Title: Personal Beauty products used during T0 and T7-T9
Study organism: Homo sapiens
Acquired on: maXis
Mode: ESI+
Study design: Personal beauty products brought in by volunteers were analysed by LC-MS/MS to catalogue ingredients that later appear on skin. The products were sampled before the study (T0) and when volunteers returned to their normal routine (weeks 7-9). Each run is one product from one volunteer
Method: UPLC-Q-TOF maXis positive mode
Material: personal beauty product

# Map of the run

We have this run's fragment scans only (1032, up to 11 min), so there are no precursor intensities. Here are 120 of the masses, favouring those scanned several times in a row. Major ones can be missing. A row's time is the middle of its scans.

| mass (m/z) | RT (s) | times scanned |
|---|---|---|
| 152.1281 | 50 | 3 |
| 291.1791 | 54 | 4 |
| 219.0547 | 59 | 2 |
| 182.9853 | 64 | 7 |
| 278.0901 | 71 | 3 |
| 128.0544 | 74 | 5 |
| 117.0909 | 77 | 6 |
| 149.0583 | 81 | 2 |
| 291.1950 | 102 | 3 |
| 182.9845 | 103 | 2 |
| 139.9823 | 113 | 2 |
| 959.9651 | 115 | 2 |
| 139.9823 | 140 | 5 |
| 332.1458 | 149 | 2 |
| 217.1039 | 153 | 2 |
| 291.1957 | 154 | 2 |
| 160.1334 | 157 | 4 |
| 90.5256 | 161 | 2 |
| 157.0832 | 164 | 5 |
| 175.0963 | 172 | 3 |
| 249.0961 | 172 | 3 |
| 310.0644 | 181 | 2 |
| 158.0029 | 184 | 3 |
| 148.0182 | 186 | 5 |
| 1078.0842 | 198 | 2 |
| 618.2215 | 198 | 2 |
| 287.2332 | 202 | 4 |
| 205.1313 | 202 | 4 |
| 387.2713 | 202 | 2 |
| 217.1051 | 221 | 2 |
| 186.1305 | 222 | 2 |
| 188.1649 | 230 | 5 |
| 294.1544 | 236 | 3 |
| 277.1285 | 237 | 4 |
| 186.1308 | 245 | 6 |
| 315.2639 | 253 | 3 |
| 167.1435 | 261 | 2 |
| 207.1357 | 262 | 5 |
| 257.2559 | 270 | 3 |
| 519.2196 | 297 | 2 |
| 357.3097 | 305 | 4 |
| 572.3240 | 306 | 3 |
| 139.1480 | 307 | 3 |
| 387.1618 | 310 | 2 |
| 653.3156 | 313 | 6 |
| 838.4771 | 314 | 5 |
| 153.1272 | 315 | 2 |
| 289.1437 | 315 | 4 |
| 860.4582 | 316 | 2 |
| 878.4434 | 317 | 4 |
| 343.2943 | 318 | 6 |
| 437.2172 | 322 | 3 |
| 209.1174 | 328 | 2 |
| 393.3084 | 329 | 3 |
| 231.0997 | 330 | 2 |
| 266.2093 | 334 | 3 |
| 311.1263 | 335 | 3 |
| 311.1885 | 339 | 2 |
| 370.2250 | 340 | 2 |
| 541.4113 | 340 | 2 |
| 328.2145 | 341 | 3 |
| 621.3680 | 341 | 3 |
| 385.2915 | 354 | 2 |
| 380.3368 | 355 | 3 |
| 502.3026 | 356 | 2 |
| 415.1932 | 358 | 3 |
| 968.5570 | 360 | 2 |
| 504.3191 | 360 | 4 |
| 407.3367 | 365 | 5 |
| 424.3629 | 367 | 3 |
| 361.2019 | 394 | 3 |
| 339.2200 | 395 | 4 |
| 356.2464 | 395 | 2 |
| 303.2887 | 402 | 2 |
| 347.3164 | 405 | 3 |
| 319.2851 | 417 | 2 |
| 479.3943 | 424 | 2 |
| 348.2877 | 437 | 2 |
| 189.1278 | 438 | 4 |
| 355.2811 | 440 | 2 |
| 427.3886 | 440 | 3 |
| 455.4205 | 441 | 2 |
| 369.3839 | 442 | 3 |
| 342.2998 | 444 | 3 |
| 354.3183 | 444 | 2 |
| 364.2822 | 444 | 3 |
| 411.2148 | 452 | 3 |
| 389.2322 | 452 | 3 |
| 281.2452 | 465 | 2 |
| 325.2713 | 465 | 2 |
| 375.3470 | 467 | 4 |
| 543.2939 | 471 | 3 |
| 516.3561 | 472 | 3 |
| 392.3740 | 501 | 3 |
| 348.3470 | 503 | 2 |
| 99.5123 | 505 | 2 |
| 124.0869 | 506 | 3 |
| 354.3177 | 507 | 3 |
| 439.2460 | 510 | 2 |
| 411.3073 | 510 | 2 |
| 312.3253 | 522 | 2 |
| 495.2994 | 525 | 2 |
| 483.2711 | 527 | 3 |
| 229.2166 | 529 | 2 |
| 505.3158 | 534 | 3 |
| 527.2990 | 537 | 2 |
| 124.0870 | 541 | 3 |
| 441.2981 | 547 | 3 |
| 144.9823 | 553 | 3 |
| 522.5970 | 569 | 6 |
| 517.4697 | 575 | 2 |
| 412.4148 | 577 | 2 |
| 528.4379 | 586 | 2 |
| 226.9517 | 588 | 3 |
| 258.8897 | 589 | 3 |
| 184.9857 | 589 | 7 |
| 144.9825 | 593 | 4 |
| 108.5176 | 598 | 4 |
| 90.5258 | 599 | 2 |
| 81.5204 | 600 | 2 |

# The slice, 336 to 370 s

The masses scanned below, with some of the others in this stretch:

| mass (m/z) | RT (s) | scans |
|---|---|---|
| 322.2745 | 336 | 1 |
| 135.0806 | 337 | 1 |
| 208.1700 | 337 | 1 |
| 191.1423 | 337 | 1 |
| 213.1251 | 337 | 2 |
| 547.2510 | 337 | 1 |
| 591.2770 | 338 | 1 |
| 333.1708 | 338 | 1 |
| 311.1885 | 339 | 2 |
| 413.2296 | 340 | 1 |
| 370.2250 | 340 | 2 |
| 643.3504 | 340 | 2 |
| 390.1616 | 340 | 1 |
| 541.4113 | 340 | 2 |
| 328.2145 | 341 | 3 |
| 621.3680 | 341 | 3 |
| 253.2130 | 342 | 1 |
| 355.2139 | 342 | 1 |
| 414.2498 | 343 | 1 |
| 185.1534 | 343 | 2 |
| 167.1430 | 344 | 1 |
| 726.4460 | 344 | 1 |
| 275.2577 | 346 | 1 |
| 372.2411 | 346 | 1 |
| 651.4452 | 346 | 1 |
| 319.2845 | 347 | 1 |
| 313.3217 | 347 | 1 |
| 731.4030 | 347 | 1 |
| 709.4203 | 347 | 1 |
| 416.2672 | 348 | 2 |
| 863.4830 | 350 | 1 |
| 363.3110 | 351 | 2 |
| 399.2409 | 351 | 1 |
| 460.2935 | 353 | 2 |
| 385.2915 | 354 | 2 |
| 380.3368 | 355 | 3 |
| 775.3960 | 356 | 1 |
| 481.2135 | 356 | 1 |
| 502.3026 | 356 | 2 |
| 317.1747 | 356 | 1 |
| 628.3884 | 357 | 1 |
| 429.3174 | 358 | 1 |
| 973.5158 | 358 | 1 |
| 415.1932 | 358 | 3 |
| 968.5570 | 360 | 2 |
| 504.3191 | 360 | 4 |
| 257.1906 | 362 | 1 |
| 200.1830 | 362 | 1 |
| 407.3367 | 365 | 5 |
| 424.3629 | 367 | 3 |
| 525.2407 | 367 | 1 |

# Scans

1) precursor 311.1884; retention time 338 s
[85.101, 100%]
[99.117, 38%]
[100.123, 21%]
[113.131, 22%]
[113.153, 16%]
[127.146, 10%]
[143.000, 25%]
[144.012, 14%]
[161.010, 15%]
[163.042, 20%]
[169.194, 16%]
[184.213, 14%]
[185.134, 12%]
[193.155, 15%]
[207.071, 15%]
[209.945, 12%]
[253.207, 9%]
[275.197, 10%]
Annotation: Tentatively C12-ae1s (tentative), CCCCCCCCCCCCOCCOS(=O)(=O)O or a related isomer (C14H30O5S, [M+H]+). This ion alone may not settle the call. Confidence 0.54.
Peak assignments: 85.101 C6H13+ | 99.117 C7H15+ | 113.131 C8H17+ | 143.000 C2H7O5S+ | 163.042 C6H11O3S+ | 169.194 C12H25+ | 185.134 C11H21S+

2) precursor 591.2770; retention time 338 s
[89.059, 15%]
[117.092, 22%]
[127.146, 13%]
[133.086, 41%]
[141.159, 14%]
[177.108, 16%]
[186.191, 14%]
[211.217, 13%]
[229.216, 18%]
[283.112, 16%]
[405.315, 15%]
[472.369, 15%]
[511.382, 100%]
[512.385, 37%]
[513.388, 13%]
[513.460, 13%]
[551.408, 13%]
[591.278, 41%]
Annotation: Small ions: 117.092 C6H13O2+, 89.059 C4H9O2+.

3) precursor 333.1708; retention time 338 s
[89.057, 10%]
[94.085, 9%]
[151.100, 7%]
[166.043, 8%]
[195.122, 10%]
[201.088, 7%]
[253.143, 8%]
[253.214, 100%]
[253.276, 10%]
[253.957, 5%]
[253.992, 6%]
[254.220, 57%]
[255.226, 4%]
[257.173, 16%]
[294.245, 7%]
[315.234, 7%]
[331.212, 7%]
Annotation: Elutes with scan 1, and the two masses fit one molecule, C14H30O5S, as [M+H]+ there and [M+Na]+ here. Tentatively C12-ae1s (tentative), CCCCCCCCCCCCOCCOS(=O)(=O)O or a related isomer (C14H30O5S, [M+Na]+). Confidence 0.59. Class: Organic sulfuric acids and derivatives. A better scan would help confirm this.
Peak assignments: 195.122 C8H19O5+ | 253.214 C14H30NaO2+

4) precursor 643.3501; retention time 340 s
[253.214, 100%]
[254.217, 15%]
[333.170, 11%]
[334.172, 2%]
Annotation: Ion formula C28H60NaO10S2+; adduct and structure open. Confidence 0.96. Class: Organic sulfuric acids and derivatives.
Peak assignments: 253.214 C14H30NaO2+

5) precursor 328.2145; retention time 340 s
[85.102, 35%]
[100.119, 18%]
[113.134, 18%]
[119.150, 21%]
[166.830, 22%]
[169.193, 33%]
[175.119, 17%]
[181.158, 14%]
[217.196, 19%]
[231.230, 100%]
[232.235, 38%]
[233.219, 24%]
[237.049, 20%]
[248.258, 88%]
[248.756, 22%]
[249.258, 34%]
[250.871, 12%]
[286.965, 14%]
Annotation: Elutes with scan 1, and the two masses fit one molecule, C14H30O5S, as [M+H]+ there and [M+NH4]+ here. From this scan alone: Mass differences fit SO3 to 248.258. Small ions: 169.193 C12H25+, 85.102 C6H13+.

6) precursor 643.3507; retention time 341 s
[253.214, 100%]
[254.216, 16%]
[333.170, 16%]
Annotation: Ion formula C28H60NaO10S2+; adduct and structure open. Confidence 0.96. Class: Organic sulfuric acids and derivatives.
Peak assignments: 253.214 C14H30NaO2+

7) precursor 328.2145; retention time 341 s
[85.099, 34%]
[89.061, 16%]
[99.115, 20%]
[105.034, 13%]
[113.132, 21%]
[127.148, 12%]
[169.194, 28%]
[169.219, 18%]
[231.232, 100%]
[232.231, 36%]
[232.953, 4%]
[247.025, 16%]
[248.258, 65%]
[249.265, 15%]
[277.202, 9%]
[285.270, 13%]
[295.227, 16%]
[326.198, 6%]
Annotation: Comes out with scan 1, and the two masses fit one molecule, C14H30O5S, as [M+H]+ there and [M+NH4]+ here. Without that clue: Mass differences fit SO3 to 248.258. Small ions: 169.194 C12H25+, 127.148 C9H19+, 113.132 C8H17+, 99.115 C7H15+, 89.061 C4H9O2+. Often a marker: 89.061 (polyethylene glycol unit); isomers are possible.

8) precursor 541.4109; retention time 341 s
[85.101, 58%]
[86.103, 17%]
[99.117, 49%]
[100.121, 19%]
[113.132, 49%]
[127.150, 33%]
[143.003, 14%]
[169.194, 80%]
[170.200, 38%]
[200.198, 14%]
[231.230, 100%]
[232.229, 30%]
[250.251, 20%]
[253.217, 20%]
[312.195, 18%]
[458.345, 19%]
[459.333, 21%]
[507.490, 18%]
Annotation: Small ions: 169.194 C12H25+, 113.132 C8H17+, 99.117 C7H15+, 85.101 C6H13+.

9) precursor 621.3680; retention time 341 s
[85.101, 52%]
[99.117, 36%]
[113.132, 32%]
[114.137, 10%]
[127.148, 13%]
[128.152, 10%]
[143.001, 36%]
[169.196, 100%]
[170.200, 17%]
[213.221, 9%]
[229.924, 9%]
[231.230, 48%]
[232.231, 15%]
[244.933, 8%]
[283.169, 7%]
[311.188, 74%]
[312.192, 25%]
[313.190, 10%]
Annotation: Elutes with scan 1, and the two masses fit one molecule, C14H30O5S, as [M+H]+ there and [2M+H]+ here. The ion is then C28H61O10S2+.
Peak assignments: 85.101 C6H13+ | 99.117 C7H15+ | 113.132 C8H17+ | 127.148 C9H19+ | 143.001 C2H7O5S+ | 169.196 C12H25+ | 213.221 C14H29O+ | 231.230 C14H31O2+ | 283.169 C19H23O2+

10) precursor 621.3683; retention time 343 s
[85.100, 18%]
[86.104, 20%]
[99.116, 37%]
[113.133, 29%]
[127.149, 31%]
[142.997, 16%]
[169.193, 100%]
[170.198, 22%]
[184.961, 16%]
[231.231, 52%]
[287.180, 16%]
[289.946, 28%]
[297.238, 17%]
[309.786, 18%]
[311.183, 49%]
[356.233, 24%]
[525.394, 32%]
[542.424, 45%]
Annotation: Appears at about the same time as scan 1, and the two masses fit one molecule, C14H30O5S, as [M+H]+ there and [2M+H]+ here. The ion is then C28H61O10S2+.

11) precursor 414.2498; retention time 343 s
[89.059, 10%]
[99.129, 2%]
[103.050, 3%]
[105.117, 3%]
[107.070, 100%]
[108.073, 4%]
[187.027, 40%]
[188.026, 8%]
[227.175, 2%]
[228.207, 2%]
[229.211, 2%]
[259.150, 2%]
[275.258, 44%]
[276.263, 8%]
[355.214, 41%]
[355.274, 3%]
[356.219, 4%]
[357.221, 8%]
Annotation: C18H40NO7S+; most likely C18H36O7S as [M+NH4]+. No structure assigned. Confidence 0.86.
Peak assignments: 89.059 C4H9O2+ | 107.070 C4H11O3+ | 187.027 C4H11O6S+ | 275.258 C16H35O3+ | 355.214 C16H35O6S+
Chance of each structure for C18H36O7S [M+NH4]+: 0.16 CCCCCCCCCCCCOCCOCCOS(=O)(=O)OC(C)=O (in silico) | 0.84 other

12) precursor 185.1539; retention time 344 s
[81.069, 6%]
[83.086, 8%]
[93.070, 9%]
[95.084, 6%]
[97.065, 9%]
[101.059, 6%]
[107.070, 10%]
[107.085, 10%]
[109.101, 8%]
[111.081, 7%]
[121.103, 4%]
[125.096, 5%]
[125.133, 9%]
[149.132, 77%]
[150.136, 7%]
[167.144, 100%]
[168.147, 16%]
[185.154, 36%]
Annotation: Likely delta-Undecalactone, CCCCCCC1CCCC(=O)O1 or a close isomer (C11H20O2, [M+H]+). Confidence 0.89.
Peak assignments: 81.069 C6H9+ | 83.086 C6H11+ | 93.070 C7H9+ | 97.065 C6H9O+ | 101.059 C5H9O2+ | 107.085 C8H11+ | 109.101 C8H13+ | 111.081 C7H11O+ | 125.096 C8H13O+ | 125.133 C9H17+ | 149.132 C11H17+ | 167.144 C11H19O+ | 185.154 C11H21O2+ (precursor)
Chance of each structure for C11H20O2 [M+H]+: 0.39 delta-Undecalactone, CCCCCCC1CCCC(=O)O1 | 0.07 CCCCCCC1(C)CCC(=O)O1 | 0.54 other

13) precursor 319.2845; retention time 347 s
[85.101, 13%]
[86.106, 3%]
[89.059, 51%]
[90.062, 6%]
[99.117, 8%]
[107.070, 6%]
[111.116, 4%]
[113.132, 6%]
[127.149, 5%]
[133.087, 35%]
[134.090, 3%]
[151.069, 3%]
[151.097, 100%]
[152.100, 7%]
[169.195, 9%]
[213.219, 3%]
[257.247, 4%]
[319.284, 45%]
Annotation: Ion formula C18H39O4+; adduct and structure open. Confidence 0.99.
Peak assignments: 85.101 C6H13+ | 99.117 C7H15+ | 107.070 C4H11O3+ | 113.132 C8H17+ | 127.149 C9H19+ | 151.097 C6H15O4+ | 169.195 C12H25+ | 257.247 C16H33O2+ | 319.284 C18H39O4+ (precursor)

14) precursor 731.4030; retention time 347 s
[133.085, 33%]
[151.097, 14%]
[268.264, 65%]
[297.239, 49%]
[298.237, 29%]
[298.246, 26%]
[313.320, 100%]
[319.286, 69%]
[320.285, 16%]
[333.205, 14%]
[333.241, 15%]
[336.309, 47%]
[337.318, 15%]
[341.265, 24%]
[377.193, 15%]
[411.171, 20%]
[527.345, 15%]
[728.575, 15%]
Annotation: Ion formula C32H68NaO12S2+; adduct and structure open. A better scan would help confirm this.

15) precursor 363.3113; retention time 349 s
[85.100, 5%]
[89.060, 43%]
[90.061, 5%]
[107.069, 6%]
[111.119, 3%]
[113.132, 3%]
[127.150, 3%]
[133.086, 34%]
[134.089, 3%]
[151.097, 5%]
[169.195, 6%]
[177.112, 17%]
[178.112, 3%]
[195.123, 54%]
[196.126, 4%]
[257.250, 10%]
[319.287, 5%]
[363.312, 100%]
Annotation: Tentative: 3,6,9,12-Tetraoxatetracosan-1-ol (C20H42O5, [M+H]+), CCCCCCCCCCCCOCCOCCOCCOCCO, or a close isomer. The spectrum does not place double bonds or branches.
Peak assignments: 151.097 C6H15O4+ | 169.195 C12H25+ | 195.123 C8H19O5+ | 257.250 C16H33O2+ | 319.287 C18H39O4+ | 363.312 C20H43O5+ (precursor)

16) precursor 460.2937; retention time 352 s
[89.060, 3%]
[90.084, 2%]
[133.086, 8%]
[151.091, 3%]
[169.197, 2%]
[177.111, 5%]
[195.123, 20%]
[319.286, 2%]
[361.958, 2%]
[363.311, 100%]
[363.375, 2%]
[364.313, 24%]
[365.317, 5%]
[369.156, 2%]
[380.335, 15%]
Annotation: Tentatively CCCCCCCCCCCCOCCOCCOCCOCCOS(=O)(=O)O or a related isomer (C20H42O8S, [M+NH4]+). Confidence 0.63.
Peak assignments: 133.086 C6H13O3+ | 177.111 C8H17O4+ | 195.123 C8H19O5+ | 363.311 C20H43O5+

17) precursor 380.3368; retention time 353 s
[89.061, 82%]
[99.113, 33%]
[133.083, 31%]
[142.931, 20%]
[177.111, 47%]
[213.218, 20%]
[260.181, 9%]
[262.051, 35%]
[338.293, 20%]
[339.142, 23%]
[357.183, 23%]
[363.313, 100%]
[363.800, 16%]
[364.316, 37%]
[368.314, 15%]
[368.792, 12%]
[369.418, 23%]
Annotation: Comes out with scan 15, and the two masses fit one molecule, C20H42O5, as [M+H]+ there and [M+NH4]+ here. So this ion is probably C20H46NO5+.

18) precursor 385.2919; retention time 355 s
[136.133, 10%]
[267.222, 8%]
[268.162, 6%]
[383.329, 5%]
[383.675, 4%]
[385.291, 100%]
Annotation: Elutes with scan 15, and the two masses fit one molecule, C20H42O5, as [M+H]+ there and [M+Na]+ here. That would make the ion C20H42NaO5+.

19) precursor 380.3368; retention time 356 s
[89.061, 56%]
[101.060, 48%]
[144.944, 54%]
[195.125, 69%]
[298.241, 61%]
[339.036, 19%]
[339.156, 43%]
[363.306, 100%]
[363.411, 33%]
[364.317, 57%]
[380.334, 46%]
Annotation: Elutes with scan 15, and the two masses fit one molecule, C20H42O5, as [M+H]+ there and [M+NH4]+ here. So this ion is probably C20H46NO5+.

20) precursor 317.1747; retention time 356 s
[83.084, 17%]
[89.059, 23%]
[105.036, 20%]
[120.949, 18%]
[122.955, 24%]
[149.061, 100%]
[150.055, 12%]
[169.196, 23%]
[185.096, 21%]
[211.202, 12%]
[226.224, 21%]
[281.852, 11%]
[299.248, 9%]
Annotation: Ranked ion formulas (unconfirmed): C19H25O4+ 0.57. The first would be C19H24O4 as [M+H]+. If C19H25O4+: peaks explained: 185.096 C13H13O+, 149.061 C9H9O2+, 83.084 C6H11+.

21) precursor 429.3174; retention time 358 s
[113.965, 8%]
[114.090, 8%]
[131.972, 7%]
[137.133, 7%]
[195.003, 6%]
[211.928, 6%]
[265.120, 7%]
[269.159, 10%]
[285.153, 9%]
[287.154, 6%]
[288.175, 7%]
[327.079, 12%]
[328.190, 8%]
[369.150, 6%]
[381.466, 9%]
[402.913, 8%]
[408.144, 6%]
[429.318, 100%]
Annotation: Tentative composition C22H46NaO6+. This ion alone may not settle the call.

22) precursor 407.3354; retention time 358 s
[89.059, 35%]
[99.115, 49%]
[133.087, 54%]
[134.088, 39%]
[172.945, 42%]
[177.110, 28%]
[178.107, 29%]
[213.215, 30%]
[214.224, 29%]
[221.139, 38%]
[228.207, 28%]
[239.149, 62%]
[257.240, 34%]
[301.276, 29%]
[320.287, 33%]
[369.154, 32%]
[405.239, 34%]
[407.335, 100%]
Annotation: Ion formula C22H47O6+; adduct and structure open. A better scan would help confirm this.

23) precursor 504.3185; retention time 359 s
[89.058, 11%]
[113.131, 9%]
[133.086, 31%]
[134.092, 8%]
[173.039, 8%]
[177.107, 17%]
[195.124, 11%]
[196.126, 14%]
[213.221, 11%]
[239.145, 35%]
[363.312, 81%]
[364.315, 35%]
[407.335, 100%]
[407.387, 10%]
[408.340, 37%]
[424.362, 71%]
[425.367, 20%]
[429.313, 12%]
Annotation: Tentatively C12-alkyl-5-ethoxy-sulfate, CCCCCCCCCCCCOCCOCCOCCOCCOCCOS(=O)(=O)O or a related isomer (C22H46O9S, [M+NH4]+). A better scan would help confirm this. Confidence 0.57.
Peak assignments: 89.058 C4H9O2+ | 133.086 C6H13O3+ | 213.221 C14H29O+ | 239.145 C14H23OS+ | 363.312 C20H43O5+ | 407.335 C22H47O6+

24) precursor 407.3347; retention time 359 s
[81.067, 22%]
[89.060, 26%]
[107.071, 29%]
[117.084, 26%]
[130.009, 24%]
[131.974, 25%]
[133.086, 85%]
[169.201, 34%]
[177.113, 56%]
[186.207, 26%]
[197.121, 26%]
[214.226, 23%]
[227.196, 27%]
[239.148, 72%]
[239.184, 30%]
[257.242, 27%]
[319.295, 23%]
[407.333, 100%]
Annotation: Tentatively Laureth-5, CCCCCCCCCCCCOCCOCCOCCOCCOCCO or a related isomer (C22H46O6, [M+H]+). Some main peaks are unassigned, so the spectrum may be mixed.

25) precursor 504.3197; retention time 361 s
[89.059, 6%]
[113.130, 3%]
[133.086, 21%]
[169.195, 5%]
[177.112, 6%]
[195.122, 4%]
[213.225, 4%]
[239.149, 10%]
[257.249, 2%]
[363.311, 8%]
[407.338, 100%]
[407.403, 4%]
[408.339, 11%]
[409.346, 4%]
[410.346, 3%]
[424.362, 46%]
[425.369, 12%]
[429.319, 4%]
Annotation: Tentatively C12-alkyl-5-ethoxy-sulfate, CCCCCCCCCCCCOCCOCCOCCOCCOCCOS(=O)(=O)O or a related isomer (C22H46O9S, [M+NH4]+). Confidence 0.60.
Peak assignments: 89.059 C4H9O2+ | 133.086 C6H13O3+ | 169.195 C12H25+ | 177.112 C8H17O4+ | 195.122 C8H19O5+ | 239.149 C10H23O6+ | 363.311 C20H43O5+ | 407.338 C22H47O6+

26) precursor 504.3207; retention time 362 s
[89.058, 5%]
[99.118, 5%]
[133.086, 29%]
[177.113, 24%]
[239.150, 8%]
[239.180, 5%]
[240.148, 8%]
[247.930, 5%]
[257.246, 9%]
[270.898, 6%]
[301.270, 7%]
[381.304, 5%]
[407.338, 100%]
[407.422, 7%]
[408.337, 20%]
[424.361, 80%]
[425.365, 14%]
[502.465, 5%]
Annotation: Tentatively C12-alkyl-5-ethoxy-sulfate, CCCCCCCCCCCCOCCOCCOCCOCCOCCOS(=O)(=O)O or a related isomer (C22H46O9S, [M+NH4]+). Confidence 0.59.
Peak assignments: 133.086 C6H13O3+ | 177.113 C8H17O4+ | 239.150 C10H23O6+ | 239.180 C18H23+ | 257.246 C16H33O2+ | 407.338 C22H47O6+

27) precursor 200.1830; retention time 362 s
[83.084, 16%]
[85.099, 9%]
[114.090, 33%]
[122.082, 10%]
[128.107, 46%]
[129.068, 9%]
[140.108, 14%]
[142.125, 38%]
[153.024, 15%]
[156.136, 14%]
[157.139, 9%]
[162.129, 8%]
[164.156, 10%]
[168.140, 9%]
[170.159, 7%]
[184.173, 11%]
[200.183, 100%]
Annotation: No annotation.

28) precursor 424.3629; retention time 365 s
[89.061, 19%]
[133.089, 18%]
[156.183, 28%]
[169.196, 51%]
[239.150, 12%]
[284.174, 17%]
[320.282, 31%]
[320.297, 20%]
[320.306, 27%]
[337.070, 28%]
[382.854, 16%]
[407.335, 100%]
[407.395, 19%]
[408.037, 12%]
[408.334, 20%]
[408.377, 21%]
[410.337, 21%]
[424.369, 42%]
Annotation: Appears at about the same time as scan 24, and the two masses fit one molecule, C22H46O6, as [M+H]+ there and [M+NH4]+ here. So this ion is probably C22H50NO6+.
Peak assignments: 169.196 C12H25+ | 239.150 C10H23O6+ | 320.297 C21H38NO+ | 407.335 C22H47O6+ | 408.334 C21H46NO6+

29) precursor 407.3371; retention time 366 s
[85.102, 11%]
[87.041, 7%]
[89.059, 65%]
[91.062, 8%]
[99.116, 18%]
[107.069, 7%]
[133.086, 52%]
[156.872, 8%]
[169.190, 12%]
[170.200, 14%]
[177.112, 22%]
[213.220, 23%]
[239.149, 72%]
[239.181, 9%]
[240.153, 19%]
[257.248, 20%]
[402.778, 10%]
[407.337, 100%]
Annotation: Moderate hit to Laureth-5, CCCCCCCCCCCCOCCOCCOCCOCCOCCO; C22H46O6 as [M+H]+. The formula is firmer than the structure. Branching and double-bond position are not determined by this spectrum.
Peak assignments: 85.102 C6H13+ | 99.116 C7H15+ | 239.149 C10H23O6+ | 407.337 C22H47O6+ (precursor)

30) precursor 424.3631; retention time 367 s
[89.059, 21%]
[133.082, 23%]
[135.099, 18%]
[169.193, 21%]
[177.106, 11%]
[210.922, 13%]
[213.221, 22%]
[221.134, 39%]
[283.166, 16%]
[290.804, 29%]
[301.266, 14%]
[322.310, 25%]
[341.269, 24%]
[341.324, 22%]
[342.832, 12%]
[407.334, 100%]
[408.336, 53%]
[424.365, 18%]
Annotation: Comes out with scan 24, and together they fit one molecule, C22H46O6, as [M+H]+ there and [M+NH4]+ here. The ion is then C22H50NO6+.

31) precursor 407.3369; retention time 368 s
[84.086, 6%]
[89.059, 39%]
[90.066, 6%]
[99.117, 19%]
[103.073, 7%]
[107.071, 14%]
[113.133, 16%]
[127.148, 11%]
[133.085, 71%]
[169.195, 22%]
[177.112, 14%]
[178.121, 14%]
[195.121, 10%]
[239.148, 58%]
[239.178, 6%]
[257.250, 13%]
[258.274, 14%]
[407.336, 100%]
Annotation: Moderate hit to Laureth-5, C(COCCOCCOCCO)OCCOCCCCCCCCCCCC; C22H46O6 as [M+H]+. The formula is firmer than the structure. Chain isomers are possible.
Peak assignments: 99.117 C7H15+ | 113.133 C8H17+ | 127.148 C9H19+ | 169.195 C12H25+ | 195.121 C8H19O5+ | 239.148 C10H23O6+ | 407.336 C22H47O6+ (precursor)

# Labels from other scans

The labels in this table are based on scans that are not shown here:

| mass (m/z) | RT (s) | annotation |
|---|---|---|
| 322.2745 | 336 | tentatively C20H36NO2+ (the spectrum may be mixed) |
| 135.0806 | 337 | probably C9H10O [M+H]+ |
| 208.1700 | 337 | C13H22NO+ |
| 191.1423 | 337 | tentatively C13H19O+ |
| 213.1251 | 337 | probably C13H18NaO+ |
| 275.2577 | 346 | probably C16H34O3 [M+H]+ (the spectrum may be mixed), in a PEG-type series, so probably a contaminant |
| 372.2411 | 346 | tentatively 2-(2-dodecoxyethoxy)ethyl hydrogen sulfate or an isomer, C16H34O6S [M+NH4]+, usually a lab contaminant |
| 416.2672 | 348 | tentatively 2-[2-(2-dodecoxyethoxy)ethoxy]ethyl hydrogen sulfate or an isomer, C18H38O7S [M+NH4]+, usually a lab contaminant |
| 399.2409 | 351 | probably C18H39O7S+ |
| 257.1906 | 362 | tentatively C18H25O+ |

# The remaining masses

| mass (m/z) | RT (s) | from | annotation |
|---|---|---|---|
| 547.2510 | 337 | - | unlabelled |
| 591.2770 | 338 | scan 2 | unlabelled |
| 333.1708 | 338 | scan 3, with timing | probably [M+Na]+ of the molecule that gives 311.1885 (tentatively C12-ae1s (tentative) or an isomer), usually a lab contaminant |
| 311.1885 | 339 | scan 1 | tentatively C12-ae1s (tentative) or an isomer, C14H30O5S [M+H]+, usually a lab contaminant |
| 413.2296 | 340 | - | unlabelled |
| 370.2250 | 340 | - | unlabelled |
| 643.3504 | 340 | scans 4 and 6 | C28H60NaO10S2+ |
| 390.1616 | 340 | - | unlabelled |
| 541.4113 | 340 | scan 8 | unlabelled |
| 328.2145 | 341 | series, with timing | probably [M+NH4]+ of the molecule that gives 311.1885 (tentatively C12-ae1s (tentative) or an isomer), usually a lab contaminant |
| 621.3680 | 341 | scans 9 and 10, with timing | probably [2M+H]+ of the molecule that gives 311.1885 (tentatively C12-ae1s (tentative) or an isomer), usually a lab contaminant |
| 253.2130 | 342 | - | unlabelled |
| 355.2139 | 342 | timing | probably [M+H]+ of the molecule that gives 372.2411 (tentatively 2-(2-dodecoxyethoxy)ethyl hydrogen sulfate or an isomer), usually a lab contaminant |
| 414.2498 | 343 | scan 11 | probably C18H36O7S [M+NH4]+ |
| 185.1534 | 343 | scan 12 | likely delta-Undecalactone or an isomer, C11H20O2 [M+H]+ |
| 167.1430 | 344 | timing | probably [M+H-H2O]+ of the molecule that gives 185.1534 (likely delta-Undecalactone or an isomer) |
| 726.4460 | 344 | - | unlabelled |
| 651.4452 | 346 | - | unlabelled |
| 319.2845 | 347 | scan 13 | C18H39O4+, in a PEG-type series, so probably a contaminant |
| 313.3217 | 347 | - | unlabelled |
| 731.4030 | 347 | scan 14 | probably C32H68NaO12S2+ |
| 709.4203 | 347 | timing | probably [2M+H]+ of the molecule that gives 372.2411 (tentatively 2-(2-dodecoxyethoxy)ethyl hydrogen sulfate or an isomer), usually a lab contaminant |
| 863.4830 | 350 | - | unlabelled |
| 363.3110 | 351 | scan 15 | tentatively 3,6,9,12-Tetraoxatetracosan-1-ol or an isomer, C20H42O5 [M+H]+, usually a lab contaminant |
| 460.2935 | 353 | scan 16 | tentatively CCCCCCCCCCCCOCCOCCOCCOCCOS(=O)(=O)O or an isomer, C20H42O8S [M+NH4]+, usually a lab contaminant |
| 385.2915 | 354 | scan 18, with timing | probably [M+Na]+ of the molecule that gives 363.3110 (tentatively 3,6,9,12-Tetraoxatetracosan-1-ol or an isomer), usually a lab contaminant |
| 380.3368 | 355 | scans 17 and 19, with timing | probably [M+NH4]+ of the molecule that gives 363.3110 (tentatively 3,6,9,12-Tetraoxatetracosan-1-ol or an isomer), usually a lab contaminant |
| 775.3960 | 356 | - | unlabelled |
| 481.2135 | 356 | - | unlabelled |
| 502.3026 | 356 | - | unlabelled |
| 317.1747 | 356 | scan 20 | unlabelled |
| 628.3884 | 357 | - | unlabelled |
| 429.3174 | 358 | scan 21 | tentatively C22H46NaO6+ |
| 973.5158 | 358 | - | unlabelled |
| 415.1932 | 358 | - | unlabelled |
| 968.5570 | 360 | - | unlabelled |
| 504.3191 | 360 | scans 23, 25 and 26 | tentatively C12-alkyl-5-ethoxy-sulfate or an isomer, C22H46O9S [M+NH4]+, usually a lab contaminant |
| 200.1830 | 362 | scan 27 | unlabelled |
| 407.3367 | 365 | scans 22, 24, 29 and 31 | tentatively Laureth-5 or an isomer, C22H46O6 [M+H]+ (the spectrum may be mixed), usually a lab contaminant |
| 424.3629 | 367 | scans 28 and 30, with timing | probably [M+NH4]+ of the molecule that gives 407.3367 (tentatively Laureth-5 or an isomer), usually a lab contaminant |
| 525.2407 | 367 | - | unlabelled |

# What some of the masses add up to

- At 339 s, 4 masses probably come from one molecule, tentatively C12-ae1s (tentative) or an isomer (C14H30O5S), usually a lab contaminant: 311.1885 [M+H]+, 333.1708 [M+Na]+, 328.2145 [M+NH4]+ and 621.3680 [2M+H]+.
- At 343 s, 2 masses probably come from one molecule, likely delta-Undecalactone or an isomer (C11H20O2): 185.1534 [M+H]+ and 167.1430 [M+H-H2O]+.
- At 346 s, 3 masses probably come from one molecule, tentatively 2-(2-dodecoxyethoxy)ethyl hydrogen sulfate or an isomer (C16H34O6S), usually a lab contaminant: 372.2411 [M+NH4]+, 355.2139 [M+H]+ and 709.4203 [2M+H]+.
- At 351 s, 3 masses probably come from one molecule, tentatively 3,6,9,12-Tetraoxatetracosan-1-ol or an isomer (C20H42O5), usually a lab contaminant: 363.3110 [M+H]+, 385.2915 [M+Na]+ and 380.3368 [M+NH4]+.
- At 365 s, 2 masses probably come from one molecule, tentatively Laureth-5 or an isomer (C22H46O6), usually a lab contaminant: 407.3367 [M+H]+ and 424.3629 [M+NH4]+.